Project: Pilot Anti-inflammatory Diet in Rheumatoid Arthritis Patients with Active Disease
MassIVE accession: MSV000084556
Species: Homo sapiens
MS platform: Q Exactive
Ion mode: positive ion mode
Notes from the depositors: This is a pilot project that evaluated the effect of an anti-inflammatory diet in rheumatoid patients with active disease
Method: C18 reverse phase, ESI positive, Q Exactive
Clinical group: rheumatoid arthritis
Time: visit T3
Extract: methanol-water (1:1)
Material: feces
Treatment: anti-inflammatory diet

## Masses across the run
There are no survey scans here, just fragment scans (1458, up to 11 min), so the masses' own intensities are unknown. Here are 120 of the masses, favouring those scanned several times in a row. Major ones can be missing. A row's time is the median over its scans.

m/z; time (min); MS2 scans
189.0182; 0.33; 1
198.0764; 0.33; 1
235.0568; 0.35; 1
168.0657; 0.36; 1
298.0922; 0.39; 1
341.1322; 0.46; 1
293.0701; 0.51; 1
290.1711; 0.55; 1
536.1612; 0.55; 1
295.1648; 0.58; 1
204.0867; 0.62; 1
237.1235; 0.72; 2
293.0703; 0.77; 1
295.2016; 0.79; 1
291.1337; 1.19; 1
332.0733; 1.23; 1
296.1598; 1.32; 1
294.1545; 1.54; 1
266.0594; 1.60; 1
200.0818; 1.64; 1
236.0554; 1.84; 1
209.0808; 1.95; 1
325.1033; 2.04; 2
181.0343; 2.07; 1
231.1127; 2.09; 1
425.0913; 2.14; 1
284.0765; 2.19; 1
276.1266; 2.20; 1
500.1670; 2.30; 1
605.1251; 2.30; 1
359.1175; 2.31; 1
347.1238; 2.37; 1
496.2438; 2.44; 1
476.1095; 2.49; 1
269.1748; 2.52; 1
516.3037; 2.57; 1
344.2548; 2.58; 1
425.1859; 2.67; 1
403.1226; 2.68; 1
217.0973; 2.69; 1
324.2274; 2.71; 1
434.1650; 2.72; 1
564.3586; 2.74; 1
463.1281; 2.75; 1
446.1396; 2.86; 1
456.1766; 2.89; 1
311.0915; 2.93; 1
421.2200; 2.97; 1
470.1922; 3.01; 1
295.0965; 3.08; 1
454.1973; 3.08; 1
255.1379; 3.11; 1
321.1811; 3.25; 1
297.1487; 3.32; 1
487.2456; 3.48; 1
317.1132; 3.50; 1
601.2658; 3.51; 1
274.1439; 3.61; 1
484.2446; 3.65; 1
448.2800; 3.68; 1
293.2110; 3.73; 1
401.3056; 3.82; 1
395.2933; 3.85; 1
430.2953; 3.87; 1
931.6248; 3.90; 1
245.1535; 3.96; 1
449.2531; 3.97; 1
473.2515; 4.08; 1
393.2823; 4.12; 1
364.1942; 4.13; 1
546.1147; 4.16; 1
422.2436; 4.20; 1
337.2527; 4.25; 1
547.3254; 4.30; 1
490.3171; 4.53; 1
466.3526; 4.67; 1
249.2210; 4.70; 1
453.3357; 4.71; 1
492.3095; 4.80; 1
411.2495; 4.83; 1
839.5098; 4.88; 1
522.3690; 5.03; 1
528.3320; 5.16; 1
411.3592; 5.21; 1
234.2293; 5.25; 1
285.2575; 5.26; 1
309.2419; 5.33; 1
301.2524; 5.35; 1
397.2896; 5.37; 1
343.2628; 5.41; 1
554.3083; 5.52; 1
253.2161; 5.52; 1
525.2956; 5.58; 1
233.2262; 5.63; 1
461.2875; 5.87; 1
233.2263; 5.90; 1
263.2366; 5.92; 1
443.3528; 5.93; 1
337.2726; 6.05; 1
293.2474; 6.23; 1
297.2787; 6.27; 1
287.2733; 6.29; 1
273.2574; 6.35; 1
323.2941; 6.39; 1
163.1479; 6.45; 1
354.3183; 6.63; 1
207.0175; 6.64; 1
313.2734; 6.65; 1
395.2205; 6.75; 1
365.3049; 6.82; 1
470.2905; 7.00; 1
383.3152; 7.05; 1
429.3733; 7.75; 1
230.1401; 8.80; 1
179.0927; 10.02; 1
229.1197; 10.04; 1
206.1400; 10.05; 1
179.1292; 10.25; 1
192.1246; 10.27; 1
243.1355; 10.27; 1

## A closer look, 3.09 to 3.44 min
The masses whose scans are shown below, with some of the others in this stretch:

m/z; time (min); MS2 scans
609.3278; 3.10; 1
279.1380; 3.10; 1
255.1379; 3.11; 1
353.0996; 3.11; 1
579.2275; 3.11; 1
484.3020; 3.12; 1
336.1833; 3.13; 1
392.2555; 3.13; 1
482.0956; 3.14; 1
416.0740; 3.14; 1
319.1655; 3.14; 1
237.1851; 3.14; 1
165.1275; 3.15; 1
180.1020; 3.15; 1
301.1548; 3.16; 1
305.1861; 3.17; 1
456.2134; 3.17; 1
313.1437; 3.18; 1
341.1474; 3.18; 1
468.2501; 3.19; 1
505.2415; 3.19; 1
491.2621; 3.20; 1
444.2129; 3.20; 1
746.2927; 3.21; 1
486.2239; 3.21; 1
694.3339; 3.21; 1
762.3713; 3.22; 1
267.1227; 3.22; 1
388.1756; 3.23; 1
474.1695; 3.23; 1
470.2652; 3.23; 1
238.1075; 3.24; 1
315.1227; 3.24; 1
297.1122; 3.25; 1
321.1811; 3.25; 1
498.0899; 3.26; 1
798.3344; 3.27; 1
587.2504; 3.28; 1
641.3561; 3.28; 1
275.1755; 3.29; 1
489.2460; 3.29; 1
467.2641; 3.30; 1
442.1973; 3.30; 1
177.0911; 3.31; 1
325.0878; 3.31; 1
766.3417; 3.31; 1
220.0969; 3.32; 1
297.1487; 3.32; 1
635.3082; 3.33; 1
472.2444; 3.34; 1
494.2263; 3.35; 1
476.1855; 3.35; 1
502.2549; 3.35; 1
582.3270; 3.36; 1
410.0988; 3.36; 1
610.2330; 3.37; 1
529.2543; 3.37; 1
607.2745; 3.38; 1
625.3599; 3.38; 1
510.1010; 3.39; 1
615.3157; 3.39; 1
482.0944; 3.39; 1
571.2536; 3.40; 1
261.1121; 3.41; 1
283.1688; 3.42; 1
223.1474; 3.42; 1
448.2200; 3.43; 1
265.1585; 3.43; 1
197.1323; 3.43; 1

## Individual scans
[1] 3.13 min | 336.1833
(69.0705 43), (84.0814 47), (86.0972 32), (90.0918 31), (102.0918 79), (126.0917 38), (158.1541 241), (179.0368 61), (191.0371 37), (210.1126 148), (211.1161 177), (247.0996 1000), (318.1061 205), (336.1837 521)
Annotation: Level 3: C18H26ClN3O | [M+H]+ | Hydroxychloroquine or isomer | CCN(CCO)CCCC(C)Nc1ccnc2cc(Cl)ccc12.
Fragment ions: 69.0705 C5H9+; 84.0814 C5H10N+; 90.0918 C4H12NO+; 102.0918 C5H12NO+; 158.1541 C9H20NO+; 179.0368 C9H8ClN2+; 191.0371 C10H8ClN2+; 247.0996 C14H16ClN2+ loss of C4H11NO; 336.1837 precursor

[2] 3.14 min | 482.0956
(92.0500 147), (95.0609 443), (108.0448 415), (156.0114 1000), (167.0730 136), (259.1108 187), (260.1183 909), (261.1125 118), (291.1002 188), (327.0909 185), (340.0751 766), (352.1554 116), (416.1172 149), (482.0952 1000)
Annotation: Likely formula C22H19N5O4S2 ([M+H]+, ion C22H20N5O4S2+). (p = 0.80).
Fragment ions: 92.0500 C6H6N+; 95.0609 C5H7N2+; 108.0448 C6H6NO+; 156.0114 C6H6NO2S+; 327.0909 C16H15N4O2S+; 340.0751 C17H14N3O3S+; 416.1172 C22H18N5O2S+ loss of H2O2S; 482.0952 precursor

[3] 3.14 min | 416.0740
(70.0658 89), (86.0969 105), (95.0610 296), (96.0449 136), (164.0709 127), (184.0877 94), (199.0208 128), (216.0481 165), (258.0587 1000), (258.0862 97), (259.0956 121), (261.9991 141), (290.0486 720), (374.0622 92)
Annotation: Small ions: 96.0449 C5H6NO+, 95.0610 C5H7N2+, 86.0969 C5H12N+, 70.0658 C4H8N+.

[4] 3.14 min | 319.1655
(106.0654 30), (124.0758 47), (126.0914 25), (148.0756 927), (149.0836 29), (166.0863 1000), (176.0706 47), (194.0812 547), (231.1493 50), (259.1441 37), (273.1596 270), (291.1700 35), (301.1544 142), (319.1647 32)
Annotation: Likely formula C17H22N2O4 ([M+H]+, ion C17H23N2O4+). (p = 0.95).
Fragment ions: 124.0758 C7H10NO+; 148.0756 C9H10NO+; 166.0863 C9H12NO2+; 176.0706 C10H10NO2+; 194.0812 C10H12NO3+; 231.1493 C14H19N2O+ loss of C3H4O3; 273.1596 C16H21N2O2+ loss of CH2O2; 301.1544 C17H21N2O3+ loss of H2O; 319.1647 precursor

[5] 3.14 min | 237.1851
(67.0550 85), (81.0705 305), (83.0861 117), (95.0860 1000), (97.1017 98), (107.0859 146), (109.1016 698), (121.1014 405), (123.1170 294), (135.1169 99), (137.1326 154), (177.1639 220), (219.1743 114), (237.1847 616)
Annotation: Composition C15H25O2+; not identified further. (p = 1.00).
Fragment ions: 67.0550 C5H7+; 81.0705 C6H9+; 83.0861 C6H11+; 95.0860 C7H11+; 97.1017 C7H13+; 107.0859 C8H11+; 109.1016 C8H13+; 121.1014 C9H13+; 123.1170 C9H15+; 135.1169 C10H15+; 137.1326 C10H17+; 177.1639 C13H21+ loss of C2H4O2; 219.1743 C15H23O+ loss of H2O; 237.1847 precursor

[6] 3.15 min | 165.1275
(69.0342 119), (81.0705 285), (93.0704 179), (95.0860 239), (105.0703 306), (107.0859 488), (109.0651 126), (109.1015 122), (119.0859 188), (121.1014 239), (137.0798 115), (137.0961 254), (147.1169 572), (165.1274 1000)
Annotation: Composition C11H17O+; not identified further. (p = 1.00). Likely class: Organooxygen compounds.
Fragment ions: 69.0342 C4H5O+ loss of C7H12; 81.0705 C6H9+ loss of C5H8O; 93.0704 C7H9+ loss of C4H8O; 95.0860 C7H11+ loss of C4H6O; 105.0703 C8H9+ loss of C3H8O; 107.0859 C8H11+ loss of C3H6O; 109.0651 C7H9O+ loss of C4H8; 109.1015 C8H13+ loss of C3H4O; 119.0859 C9H11+ loss of C2H6O; 121.1014 C9H13+ loss of C2H4O; 137.0961 C9H13O+ loss of C2H4; 147.1169 C11H15+ loss of H2O; 165.1274 precursor

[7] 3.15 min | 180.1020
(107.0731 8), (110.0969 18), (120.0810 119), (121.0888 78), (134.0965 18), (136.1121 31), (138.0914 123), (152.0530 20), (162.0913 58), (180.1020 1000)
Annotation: Composition C10H14NO2+; not identified further. Possibly formed in the source. (p = 0.99).
Fragment ions: 110.0969 C7H12N+ loss of C3H2O2; 120.0810 C8H10N+ loss of C2H4O2; 121.0888 C8H11N+•; 134.0965 C9H12N+ loss of CH2O2; 136.1121 C9H14N+ loss of CO2; 138.0914 C8H12NO+ loss of C2H2O; 162.0913 C10H12NO+ loss of H2O; 180.1020 precursor

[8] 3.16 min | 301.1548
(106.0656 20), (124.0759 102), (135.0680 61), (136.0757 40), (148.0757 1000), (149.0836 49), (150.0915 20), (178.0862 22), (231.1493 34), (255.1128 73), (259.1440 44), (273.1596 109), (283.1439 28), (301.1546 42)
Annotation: Elutes with scan 4, and the two masses fit one molecule, C17H22N2O4, as [M+H]+ there and [M+H-H2O]+ here. That would make the ion C17H21N2O3+.
Fragment ions: 124.0759 C7H10NO+; 136.0757 C8H10NO+; 148.0757 C9H10NO+; 255.1128 C15H15N2O2+ loss of C2H6O; 259.1440 C15H19N2O2+ loss of C2H2O; 273.1596 C16H21N2O2+ loss of CO; 301.1546 precursor

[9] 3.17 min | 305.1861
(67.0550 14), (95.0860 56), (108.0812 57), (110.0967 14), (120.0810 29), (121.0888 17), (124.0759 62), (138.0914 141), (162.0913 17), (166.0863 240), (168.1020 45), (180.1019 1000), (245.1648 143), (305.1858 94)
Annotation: Composition C17H25N2O3+; not identified further. (p = 0.98).
Fragment ions: 95.0860 C7H11+; 108.0812 C7H10N+; 124.0759 C7H10NO+; 138.0914 C8H12NO+; 166.0863 C9H12NO2+; 168.1020 C9H14NO2+; 180.1019 C10H14NO2+; 245.1648 C15H21N2O+ loss of C2H4O2; 305.1858 precursor

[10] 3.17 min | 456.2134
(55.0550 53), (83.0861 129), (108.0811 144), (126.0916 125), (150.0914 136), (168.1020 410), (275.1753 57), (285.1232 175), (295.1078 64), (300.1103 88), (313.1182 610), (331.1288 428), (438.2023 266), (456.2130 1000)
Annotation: Likely formula C24H29N3O6 ([M+H]+, ion C24H30N3O6+). (p = 0.89).
Fragment ions: 55.0550 C4H7+; 83.0861 C6H11+; 108.0811 C7H10N+; 126.0916 C7H12NO+; 150.0914 C9H12NO+; 168.1020 C9H14NO2+; 275.1753 C16H23N2O2+; 285.1232 C16H17N2O3+; 295.1078 C17H15N2O3+; 300.1103 C16H16N2O4+•; 313.1182 C17H17N2O4+; 331.1288 C17H19N2O5+; 438.2023 C24H28N3O5+ loss of H2O; 456.2130 precursor

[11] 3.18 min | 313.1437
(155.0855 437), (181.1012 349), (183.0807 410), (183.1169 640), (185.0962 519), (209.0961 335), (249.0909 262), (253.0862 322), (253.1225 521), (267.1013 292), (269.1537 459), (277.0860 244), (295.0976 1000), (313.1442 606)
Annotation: Composition C19H21O4+; not identified further. (p = 0.99).
Fragment ions: 155.0855 C12H11+; 181.1012 C14H13+; 183.0807 C13H11O+; 183.1169 C14H15+; 185.0962 C13H13O+; 209.0961 C15H13O+; 249.0909 C17H13O2+; 253.0862 C16H13O3+ loss of C3H8O; 253.1225 C17H17O2+ loss of C2H4O2; 267.1013 C17H15O3+ loss of C2H6O; 269.1537 C18H21O2+ loss of CO2; 313.1442 precursor

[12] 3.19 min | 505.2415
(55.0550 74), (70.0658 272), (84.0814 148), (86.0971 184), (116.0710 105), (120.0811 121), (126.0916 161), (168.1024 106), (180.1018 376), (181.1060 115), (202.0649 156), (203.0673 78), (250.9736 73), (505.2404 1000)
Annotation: Small ions: 168.1024 C9H14NO2+, 126.0916 C7H12NO+, 120.0811 C8H10N+, 116.0710 C5H10NO2+, 86.0971 C5H12N+, 84.0814 C5H10N+, 70.0658 C4H8N+. Commonly read as 120.0811 (phenylalanine immonium), 86.0971 (leucine or isoleucine immonium), 84.0814 (lysine or pipecolate immonium), though other structures fit.

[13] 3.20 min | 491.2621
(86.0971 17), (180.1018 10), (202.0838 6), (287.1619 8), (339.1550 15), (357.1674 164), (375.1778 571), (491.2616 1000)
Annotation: Likely formula C25H40O8 ([M+Na]+, ion C25H40NaO8+). (p = 0.95).
Fragment ions: 357.1674 C19H26NaO5+; 375.1778 C19H28NaO6+; 491.2616 precursor

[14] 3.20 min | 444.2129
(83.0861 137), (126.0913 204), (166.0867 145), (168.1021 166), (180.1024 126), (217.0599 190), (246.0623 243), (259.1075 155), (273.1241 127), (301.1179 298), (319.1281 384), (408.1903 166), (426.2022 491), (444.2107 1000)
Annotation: Losses from the precursor: H2O to 426.2022. Small ions: 126.0913 C7H12NO+, 83.0861 C6H11+.

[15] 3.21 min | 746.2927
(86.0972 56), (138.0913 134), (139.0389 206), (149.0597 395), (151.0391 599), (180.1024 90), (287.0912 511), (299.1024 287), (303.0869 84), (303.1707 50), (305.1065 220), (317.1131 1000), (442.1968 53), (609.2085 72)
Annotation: Small ions: 139.0389 C7H7O3+, 138.0913 C8H12NO+, 86.0972 C5H12N+.

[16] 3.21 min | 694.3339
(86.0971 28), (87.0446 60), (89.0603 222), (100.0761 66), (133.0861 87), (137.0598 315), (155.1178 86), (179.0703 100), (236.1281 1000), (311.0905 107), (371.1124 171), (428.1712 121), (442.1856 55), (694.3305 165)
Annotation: Small ions: 155.1178 C8H15N2O+, 133.0861 C6H13O3+, 100.0761 C5H10NO+, 89.0603 C4H9O2+, 87.0446 C4H7O2+. Commonly read as 89.0603 (polyethylene glycol unit), though other structures fit.

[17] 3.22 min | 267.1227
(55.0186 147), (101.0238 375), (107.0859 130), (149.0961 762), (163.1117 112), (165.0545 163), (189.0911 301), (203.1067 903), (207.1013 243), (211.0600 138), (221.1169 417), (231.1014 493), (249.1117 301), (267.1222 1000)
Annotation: Tentative composition C14H19O5+. (p = 0.79).
Fragment ions: 55.0186 C3H3O+; 101.0238 C4H5O3+; 107.0859 C8H11+; 149.0961 C10H13O+; 163.1117 C11H15O+; 165.0545 C9H9O3+; 189.0911 C12H13O2+ loss of C2H6O3; 203.1067 C13H15O2+ loss of CH2O2 + H2O; 207.1013 C12H15O3+ loss of C2H4O2; 211.0600 C10H11O5+ loss of C4H8; 221.1169 C13H17O3+ loss of CH2O2; 231.1014 C14H15O3+ loss of 2 H2O; 249.1117 C14H17O4+ loss of H2O; 267.1222 precursor

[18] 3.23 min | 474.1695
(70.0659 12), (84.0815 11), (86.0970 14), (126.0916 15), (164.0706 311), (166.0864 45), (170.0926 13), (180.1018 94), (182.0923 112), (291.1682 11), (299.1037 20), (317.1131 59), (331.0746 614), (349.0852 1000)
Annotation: Formula candidates: C23H28N3O6S+, score 0.65. If right, neutral C23H27N3O6S, [M+H]+. Assuming C23H28N3O6S+: fragment formulas: 349.0852 C16H17N2O5S+, 331.0746 C16H15N2O4S+, 317.1131 C16H17N2O5+, 182.0923 C8H12N3O2+, 180.1018 C10H14NO2+, 166.0864 C9H12NO2+, 164.0706 C9H10NO2+.

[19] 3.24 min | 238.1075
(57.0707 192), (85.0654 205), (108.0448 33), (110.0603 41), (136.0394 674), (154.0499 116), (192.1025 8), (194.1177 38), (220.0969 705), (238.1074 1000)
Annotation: Composition C12H16NO4+; not identified further. (p = 1.00).
Fragment ions: 57.0707 C4H9+; 85.0654 C5H9O+; 108.0448 C6H6NO+; 110.0603 C6H8NO+; 136.0394 C7H6NO2+; 154.0499 C7H8NO3+ loss of C5H8O; 194.1177 C11H16NO2+ loss of CO2; 220.0969 C12H14NO3+ loss of H2O; 238.1074 precursor

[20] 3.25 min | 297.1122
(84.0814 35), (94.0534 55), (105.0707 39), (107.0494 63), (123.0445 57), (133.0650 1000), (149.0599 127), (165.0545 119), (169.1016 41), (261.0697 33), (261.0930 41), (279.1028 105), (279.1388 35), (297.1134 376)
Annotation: Level 3: related to the [M+H-H2O]+ ion of Enterolactone, O=C1OCC(Cc2cccc(O)c2)C1Cc1cccc(O)c1, with +O (+15.9949 Da). Ion formula C18H17O4+. The scaffold is a hypothesis.
Fragment ions: 105.0707 C8H9+; 107.0494 C7H7O+; 123.0445 C7H7O2+; 133.0650 C9H9O+; 149.0599 C9H9O2+; 165.0545 C9H9O3+; 279.1028 C18H15O3+ loss of H2O; 297.1134 precursor

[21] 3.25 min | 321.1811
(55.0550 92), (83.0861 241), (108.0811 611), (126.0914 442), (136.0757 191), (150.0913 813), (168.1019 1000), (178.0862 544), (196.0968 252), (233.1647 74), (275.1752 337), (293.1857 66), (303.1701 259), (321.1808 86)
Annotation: Composition C17H25N2O4+; not identified further. (p = 1.00).
Fragment ions: 55.0550 C4H7+; 83.0861 C6H11+; 108.0811 C7H10N+; 126.0914 C7H12NO+; 136.0757 C8H10NO+; 150.0913 C9H12NO+; 168.1019 C9H14NO2+; 178.0862 C10H12NO2+; 196.0968 C10H14NO3+; 233.1647 C14H21N2O+ loss of C3H4O3; 275.1752 C16H23N2O2+ loss of CH2O2; 293.1857 C16H25N2O3+ loss of CO; 303.1701 C17H23N2O3+ loss of H2O; 321.1808 precursor

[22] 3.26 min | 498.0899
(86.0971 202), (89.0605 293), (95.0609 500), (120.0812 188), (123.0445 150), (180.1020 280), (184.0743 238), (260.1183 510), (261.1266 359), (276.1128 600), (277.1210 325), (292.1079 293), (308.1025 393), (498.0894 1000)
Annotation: Small ions: 123.0445 C7H7O2+, 120.0812 C8H10N+, 95.0609 C5H7N2+, 86.0971 C5H12N+. Commonly read as 120.0812 (phenylalanine immonium), though other structures fit.

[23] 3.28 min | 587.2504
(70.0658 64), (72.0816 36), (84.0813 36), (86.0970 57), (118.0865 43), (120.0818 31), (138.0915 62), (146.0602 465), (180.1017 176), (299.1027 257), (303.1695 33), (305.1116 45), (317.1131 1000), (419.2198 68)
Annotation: Small ions: 138.0915 C8H12NO+, 86.0970 C5H12N+, 70.0658 C4H8N+.

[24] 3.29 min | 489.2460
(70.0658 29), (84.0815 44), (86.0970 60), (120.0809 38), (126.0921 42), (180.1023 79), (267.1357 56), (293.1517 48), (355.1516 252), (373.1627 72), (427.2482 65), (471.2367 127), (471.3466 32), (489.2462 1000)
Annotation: Losses from the precursor: H2O to 471.2367. Small ions: 126.0921 C7H12NO+, 120.0809 C8H10N+, 86.0970 C5H12N+, 84.0815 C5H10N+, 70.0658 C4H8N+. Commonly read as 86.0970 (leucine or isoleucine immonium), 84.0815 (lysine or pipecolate immonium), though other structures fit.

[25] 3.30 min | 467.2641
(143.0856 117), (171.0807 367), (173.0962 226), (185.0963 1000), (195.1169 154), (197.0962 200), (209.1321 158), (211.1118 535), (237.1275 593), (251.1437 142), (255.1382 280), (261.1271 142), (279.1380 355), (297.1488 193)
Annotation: Likely formula C25H38O8 ([M+H]+, ion C25H39O8+). (p = 0.92).
Fragment ions: 143.0856 C11H11+; 171.0807 C12H11O+; 173.0962 C12H13O+; 185.0963 C13H13O+; 195.1169 C15H15+; 197.0962 C14H13O+; 209.1321 C16H17+; 211.1118 C15H15O+; 237.1275 C17H17O+; 251.1437 C18H19O+; 255.1382 C17H19O2+

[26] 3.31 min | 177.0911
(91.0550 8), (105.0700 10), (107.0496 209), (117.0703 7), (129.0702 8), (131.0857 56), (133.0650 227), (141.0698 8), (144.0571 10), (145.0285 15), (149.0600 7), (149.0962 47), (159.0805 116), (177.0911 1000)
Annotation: Composition C11H13O2+; not identified further. (p = 1.00).
Fragment ions: 105.0700 C8H9+ loss of C3H4O2; 107.0496 C7H7O+ loss of C4H6O; 131.0857 C10H11+ loss of CH2O2; 133.0650 C9H9O+ loss of C2H4O; 149.0962 C10H13O+ loss of CO; 159.0805 C11H11O+ loss of H2O; 177.0911 precursor

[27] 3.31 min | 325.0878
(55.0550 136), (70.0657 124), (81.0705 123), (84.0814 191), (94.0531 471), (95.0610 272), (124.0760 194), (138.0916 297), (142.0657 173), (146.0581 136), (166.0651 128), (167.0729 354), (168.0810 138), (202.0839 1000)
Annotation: Small ions: 142.0657 C10H8N+, 124.0760 C7H10NO+, 95.0610 C5H7N2+, 84.0814 C5H10N+, 81.0705 C6H9+, 70.0657 C4H8N+. Commonly read as 84.0814 (lysine or pipecolate immonium), though other structures fit.

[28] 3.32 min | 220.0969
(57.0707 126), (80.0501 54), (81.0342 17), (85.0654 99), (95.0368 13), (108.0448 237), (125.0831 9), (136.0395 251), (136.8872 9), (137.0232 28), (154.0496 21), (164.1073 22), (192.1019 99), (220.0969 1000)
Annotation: Composition C12H14NO3+; not identified further. (p = 1.00).
Fragment ions: 57.0707 C4H9+; 80.0501 C5H6N+; 81.0342 C5H5O+; 85.0654 C5H9O+; 108.0448 C6H6NO+; 136.0395 C7H6NO2+ loss of C5H8O; 137.0232 C7H5O3+ loss of C5H9N; 154.0496 C7H8NO3+ loss of C5H6; 164.1073 C10H14NO+ loss of C2O2; 192.1019 C11H14NO2+ loss of CO; 220.0969 precursor
Possible structures (probability): 2-hydroxy-5-(pentanoylamino)benzoic acid, CCCCC(=O)Nc1ccc(O)c(C(=O)O)c1 as [M+H-H2O]+ (in silico) 7%; CC(C)CC1=NC(=Cc2ccco2)C(=O)O1 as [M+H]+ 6%; none of these 87%

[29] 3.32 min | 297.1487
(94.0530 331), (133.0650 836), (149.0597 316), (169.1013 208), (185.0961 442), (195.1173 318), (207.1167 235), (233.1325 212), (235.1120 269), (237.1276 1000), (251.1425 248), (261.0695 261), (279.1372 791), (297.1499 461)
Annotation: Composition C19H21O3+; not identified further. (p = 0.99).
Fragment ions: 133.0650 C9H9O+; 149.0597 C9H9O2+; 169.1013 C13H13+; 185.0961 C13H13O+; 195.1173 C15H15+; 207.1167 C16H15+ loss of C3H6O3; 233.1325 C18H17+ loss of CH2O2 + H2O; 235.1120 C17H15O+ loss of C2H6O2; 237.1276 C17H17O+ loss of C2H4O2; 251.1425 C18H19O+ loss of CH2O2; 297.1499 precursor

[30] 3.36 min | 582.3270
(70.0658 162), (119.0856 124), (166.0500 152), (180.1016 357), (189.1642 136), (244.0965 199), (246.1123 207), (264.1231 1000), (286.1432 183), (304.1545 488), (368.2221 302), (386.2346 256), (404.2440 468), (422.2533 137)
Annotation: Tentative composition C30H48NO10+. (p = 0.53).
Fragment ions: 70.0658 C4H8N+; 119.0856 C9H11+; 166.0500 C8H8NO3+; 180.1016 C10H14NO2+; 189.1642 C14H21+; 244.0965 C14H14NO3+; 246.1123 C14H16NO3+; 264.1231 C14H18NO4+; 286.1432 C17H20NO3+; 304.1545 C17H22NO4+; 386.2346 C23H32NO4+; 404.2440 C23H34NO5+; 422.2533 C23H36NO6+

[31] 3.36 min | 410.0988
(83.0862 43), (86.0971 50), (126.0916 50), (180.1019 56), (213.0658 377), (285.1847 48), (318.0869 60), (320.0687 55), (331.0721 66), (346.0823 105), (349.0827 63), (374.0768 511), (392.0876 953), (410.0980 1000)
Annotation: Tentative composition C20H16N3O7+. (p = 0.61).
Fragment ions: 213.0658 C12H9N2O2+; 318.0869 C18H12N3O3+ loss of C2H4O4; 331.0721 C19H11N2O4+ loss of CH5NO3; 346.0823 C19H12N3O4+ loss of CH2O2 + H2O; 349.0827 C19H13N2O5+ loss of CH3NO2; 374.0768 C20H12N3O5+ loss of 2 H2O; 392.0876 C20H14N3O6+ loss of H2O; 410.0980 precursor

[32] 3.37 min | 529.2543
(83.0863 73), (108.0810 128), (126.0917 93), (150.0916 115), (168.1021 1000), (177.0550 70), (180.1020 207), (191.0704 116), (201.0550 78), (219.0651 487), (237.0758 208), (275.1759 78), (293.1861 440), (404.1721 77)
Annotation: Small ions: 150.0916 C9H12NO+, 126.0917 C7H12NO+, 108.0810 C7H10N+. Formula candidates: C28H37N2O8+, score 0.37.

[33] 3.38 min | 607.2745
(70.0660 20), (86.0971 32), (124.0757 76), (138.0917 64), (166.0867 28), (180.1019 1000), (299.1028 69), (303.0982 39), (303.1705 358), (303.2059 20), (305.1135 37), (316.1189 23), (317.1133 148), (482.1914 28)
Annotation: Tentative composition C31H43O12+. This spectrum alone may not be enough to confirm it. Some main peaks are unassigned, so the spectrum may be mixed.

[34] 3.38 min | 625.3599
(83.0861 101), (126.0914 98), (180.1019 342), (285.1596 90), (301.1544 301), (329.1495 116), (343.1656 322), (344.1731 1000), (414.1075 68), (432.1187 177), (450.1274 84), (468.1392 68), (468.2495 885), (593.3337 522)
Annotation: Likely formula C34H48N4O7 ([M+H]+, ion C34H49N4O7+). (p = 0.95). Likely class: Tetrapyrroles and derivatives.
Fragment ions: 83.0861 C6H11+; 126.0914 C7H12NO+; 180.1019 C10H14NO2+; 285.1596 C17H21N2O2+; 301.1544 C17H21N2O3+; 329.1495 C18H21N2O4+; 343.1656 C19H23N2O4+; 344.1731 C19H24N2O4+•; 468.2495 C26H34N3O5+; 593.3337 C33H45N4O6+ loss of CH4O

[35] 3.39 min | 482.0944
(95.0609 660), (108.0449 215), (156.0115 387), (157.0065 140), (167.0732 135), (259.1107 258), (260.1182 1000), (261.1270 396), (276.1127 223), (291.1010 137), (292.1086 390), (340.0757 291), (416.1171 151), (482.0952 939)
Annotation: Composition C22H20N5O4S2+; not identified further. (p = 0.99).
Fragment ions: 95.0609 C5H7N2+; 108.0449 C6H6NO+; 156.0115 C6H6NO2S+; 157.0065 C5H5N2O2S+; 261.1270 C19H17O+; 340.0757 C17H14N3O3S+; 416.1171 C22H18N5O2S+ loss of H2O2S; 482.0952 precursor

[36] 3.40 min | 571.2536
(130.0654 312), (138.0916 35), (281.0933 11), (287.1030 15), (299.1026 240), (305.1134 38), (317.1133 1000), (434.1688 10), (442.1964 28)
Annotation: Likely formula C32H34N4O6 ([M+H]+, ion C32H35N4O6+). (p = 0.81).
Fragment ions: 130.0654 C9H8N+; 299.1026 C16H15N2O4+; 317.1133 C16H17N2O5+

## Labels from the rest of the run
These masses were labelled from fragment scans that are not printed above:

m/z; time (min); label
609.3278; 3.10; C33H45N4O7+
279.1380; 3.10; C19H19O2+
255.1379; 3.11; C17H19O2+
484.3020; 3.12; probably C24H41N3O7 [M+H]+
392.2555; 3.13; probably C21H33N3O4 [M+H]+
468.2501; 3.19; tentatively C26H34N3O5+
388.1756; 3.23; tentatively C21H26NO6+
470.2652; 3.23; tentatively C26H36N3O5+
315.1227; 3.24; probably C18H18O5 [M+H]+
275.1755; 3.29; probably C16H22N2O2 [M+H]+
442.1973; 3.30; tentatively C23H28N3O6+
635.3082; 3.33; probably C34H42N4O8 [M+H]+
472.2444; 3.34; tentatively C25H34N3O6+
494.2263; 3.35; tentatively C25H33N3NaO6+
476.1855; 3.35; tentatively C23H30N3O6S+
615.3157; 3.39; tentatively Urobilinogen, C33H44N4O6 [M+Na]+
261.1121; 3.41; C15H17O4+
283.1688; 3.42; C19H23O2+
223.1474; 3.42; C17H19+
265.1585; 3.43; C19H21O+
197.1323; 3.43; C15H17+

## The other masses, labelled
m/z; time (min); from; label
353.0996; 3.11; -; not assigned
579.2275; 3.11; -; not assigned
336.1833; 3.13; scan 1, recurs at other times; tentatively Hydroxychloroquine or an isomer, C18H26ClN3O [M+H]+ (perhaps background, or a peak's tail)
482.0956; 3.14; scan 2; probably C22H19N5O4S2 [M+H]+
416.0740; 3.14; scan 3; not assigned
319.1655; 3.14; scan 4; probably C17H22N2O4 [M+H]+
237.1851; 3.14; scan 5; C15H25O2+
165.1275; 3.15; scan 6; C11H17O+
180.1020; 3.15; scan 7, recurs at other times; C10H14NO2+ (perhaps background, or a peak's tail)
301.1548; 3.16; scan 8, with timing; probably [M+H-H2O]+ of the molecule that gives 319.1655 (C17H22N2O4)
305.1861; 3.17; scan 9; C17H25N2O3+
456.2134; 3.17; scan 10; probably C24H29N3O6 [M+H]+
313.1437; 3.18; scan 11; C19H21O4+
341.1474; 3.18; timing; probably [M+Na]+ of the molecule that gives 319.1655 (C17H22N2O4)
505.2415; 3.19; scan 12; not assigned
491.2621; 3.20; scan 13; probably C25H40O8 [M+Na]+
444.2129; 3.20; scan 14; not assigned
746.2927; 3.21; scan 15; not assigned
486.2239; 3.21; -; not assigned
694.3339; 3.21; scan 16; not assigned
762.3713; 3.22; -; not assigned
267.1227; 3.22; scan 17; tentatively C14H19O5+
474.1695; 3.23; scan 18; not assigned
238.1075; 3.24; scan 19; C12H16NO4+
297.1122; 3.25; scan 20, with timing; probably [M+H-H2O]+ of the molecule that gives 315.1227 (C18H18O5)
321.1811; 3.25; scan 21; C17H25N2O4+
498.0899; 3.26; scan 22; not assigned
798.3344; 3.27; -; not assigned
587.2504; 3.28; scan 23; not assigned
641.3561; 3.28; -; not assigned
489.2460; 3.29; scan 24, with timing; probably [M+Na]+ of the molecule that gives 467.2641 (C25H38O8)
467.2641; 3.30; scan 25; probably C25H38O8 [M+H]+
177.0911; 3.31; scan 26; C11H13O2+
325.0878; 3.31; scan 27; not assigned
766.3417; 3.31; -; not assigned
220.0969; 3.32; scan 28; C12H14NO3+
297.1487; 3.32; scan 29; C19H21O3+
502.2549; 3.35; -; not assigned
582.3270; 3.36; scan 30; tentatively C30H48NO10+
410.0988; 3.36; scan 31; tentatively C20H16N3O7+
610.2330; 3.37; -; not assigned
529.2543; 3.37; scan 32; not assigned
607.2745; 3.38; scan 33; tentatively C31H43O12+ (the spectrum may be mixed)
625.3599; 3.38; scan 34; probably C34H48N4O7 [M+H]+
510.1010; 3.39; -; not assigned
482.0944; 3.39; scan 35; C22H20N5O4S2+
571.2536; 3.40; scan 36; probably C32H34N4O6 [M+H]+
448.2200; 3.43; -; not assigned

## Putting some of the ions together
- At 3.14 min, 3 masses probably come from one molecule, C17H22N2O4: 319.1655 [M+H]+, 341.1474 [M+Na]+ and 301.1548 [M+H-H2O]+.
- At 3.24 min, 2 masses probably come from one molecule, C18H18O5: 315.1227 [M+H]+ and 297.1122 [M+H-H2O]+.
- At 3.30 min, 2 masses probably come from one molecule, C25H38O8: 467.2641 [M+H]+ and 489.2460 [M+Na]+.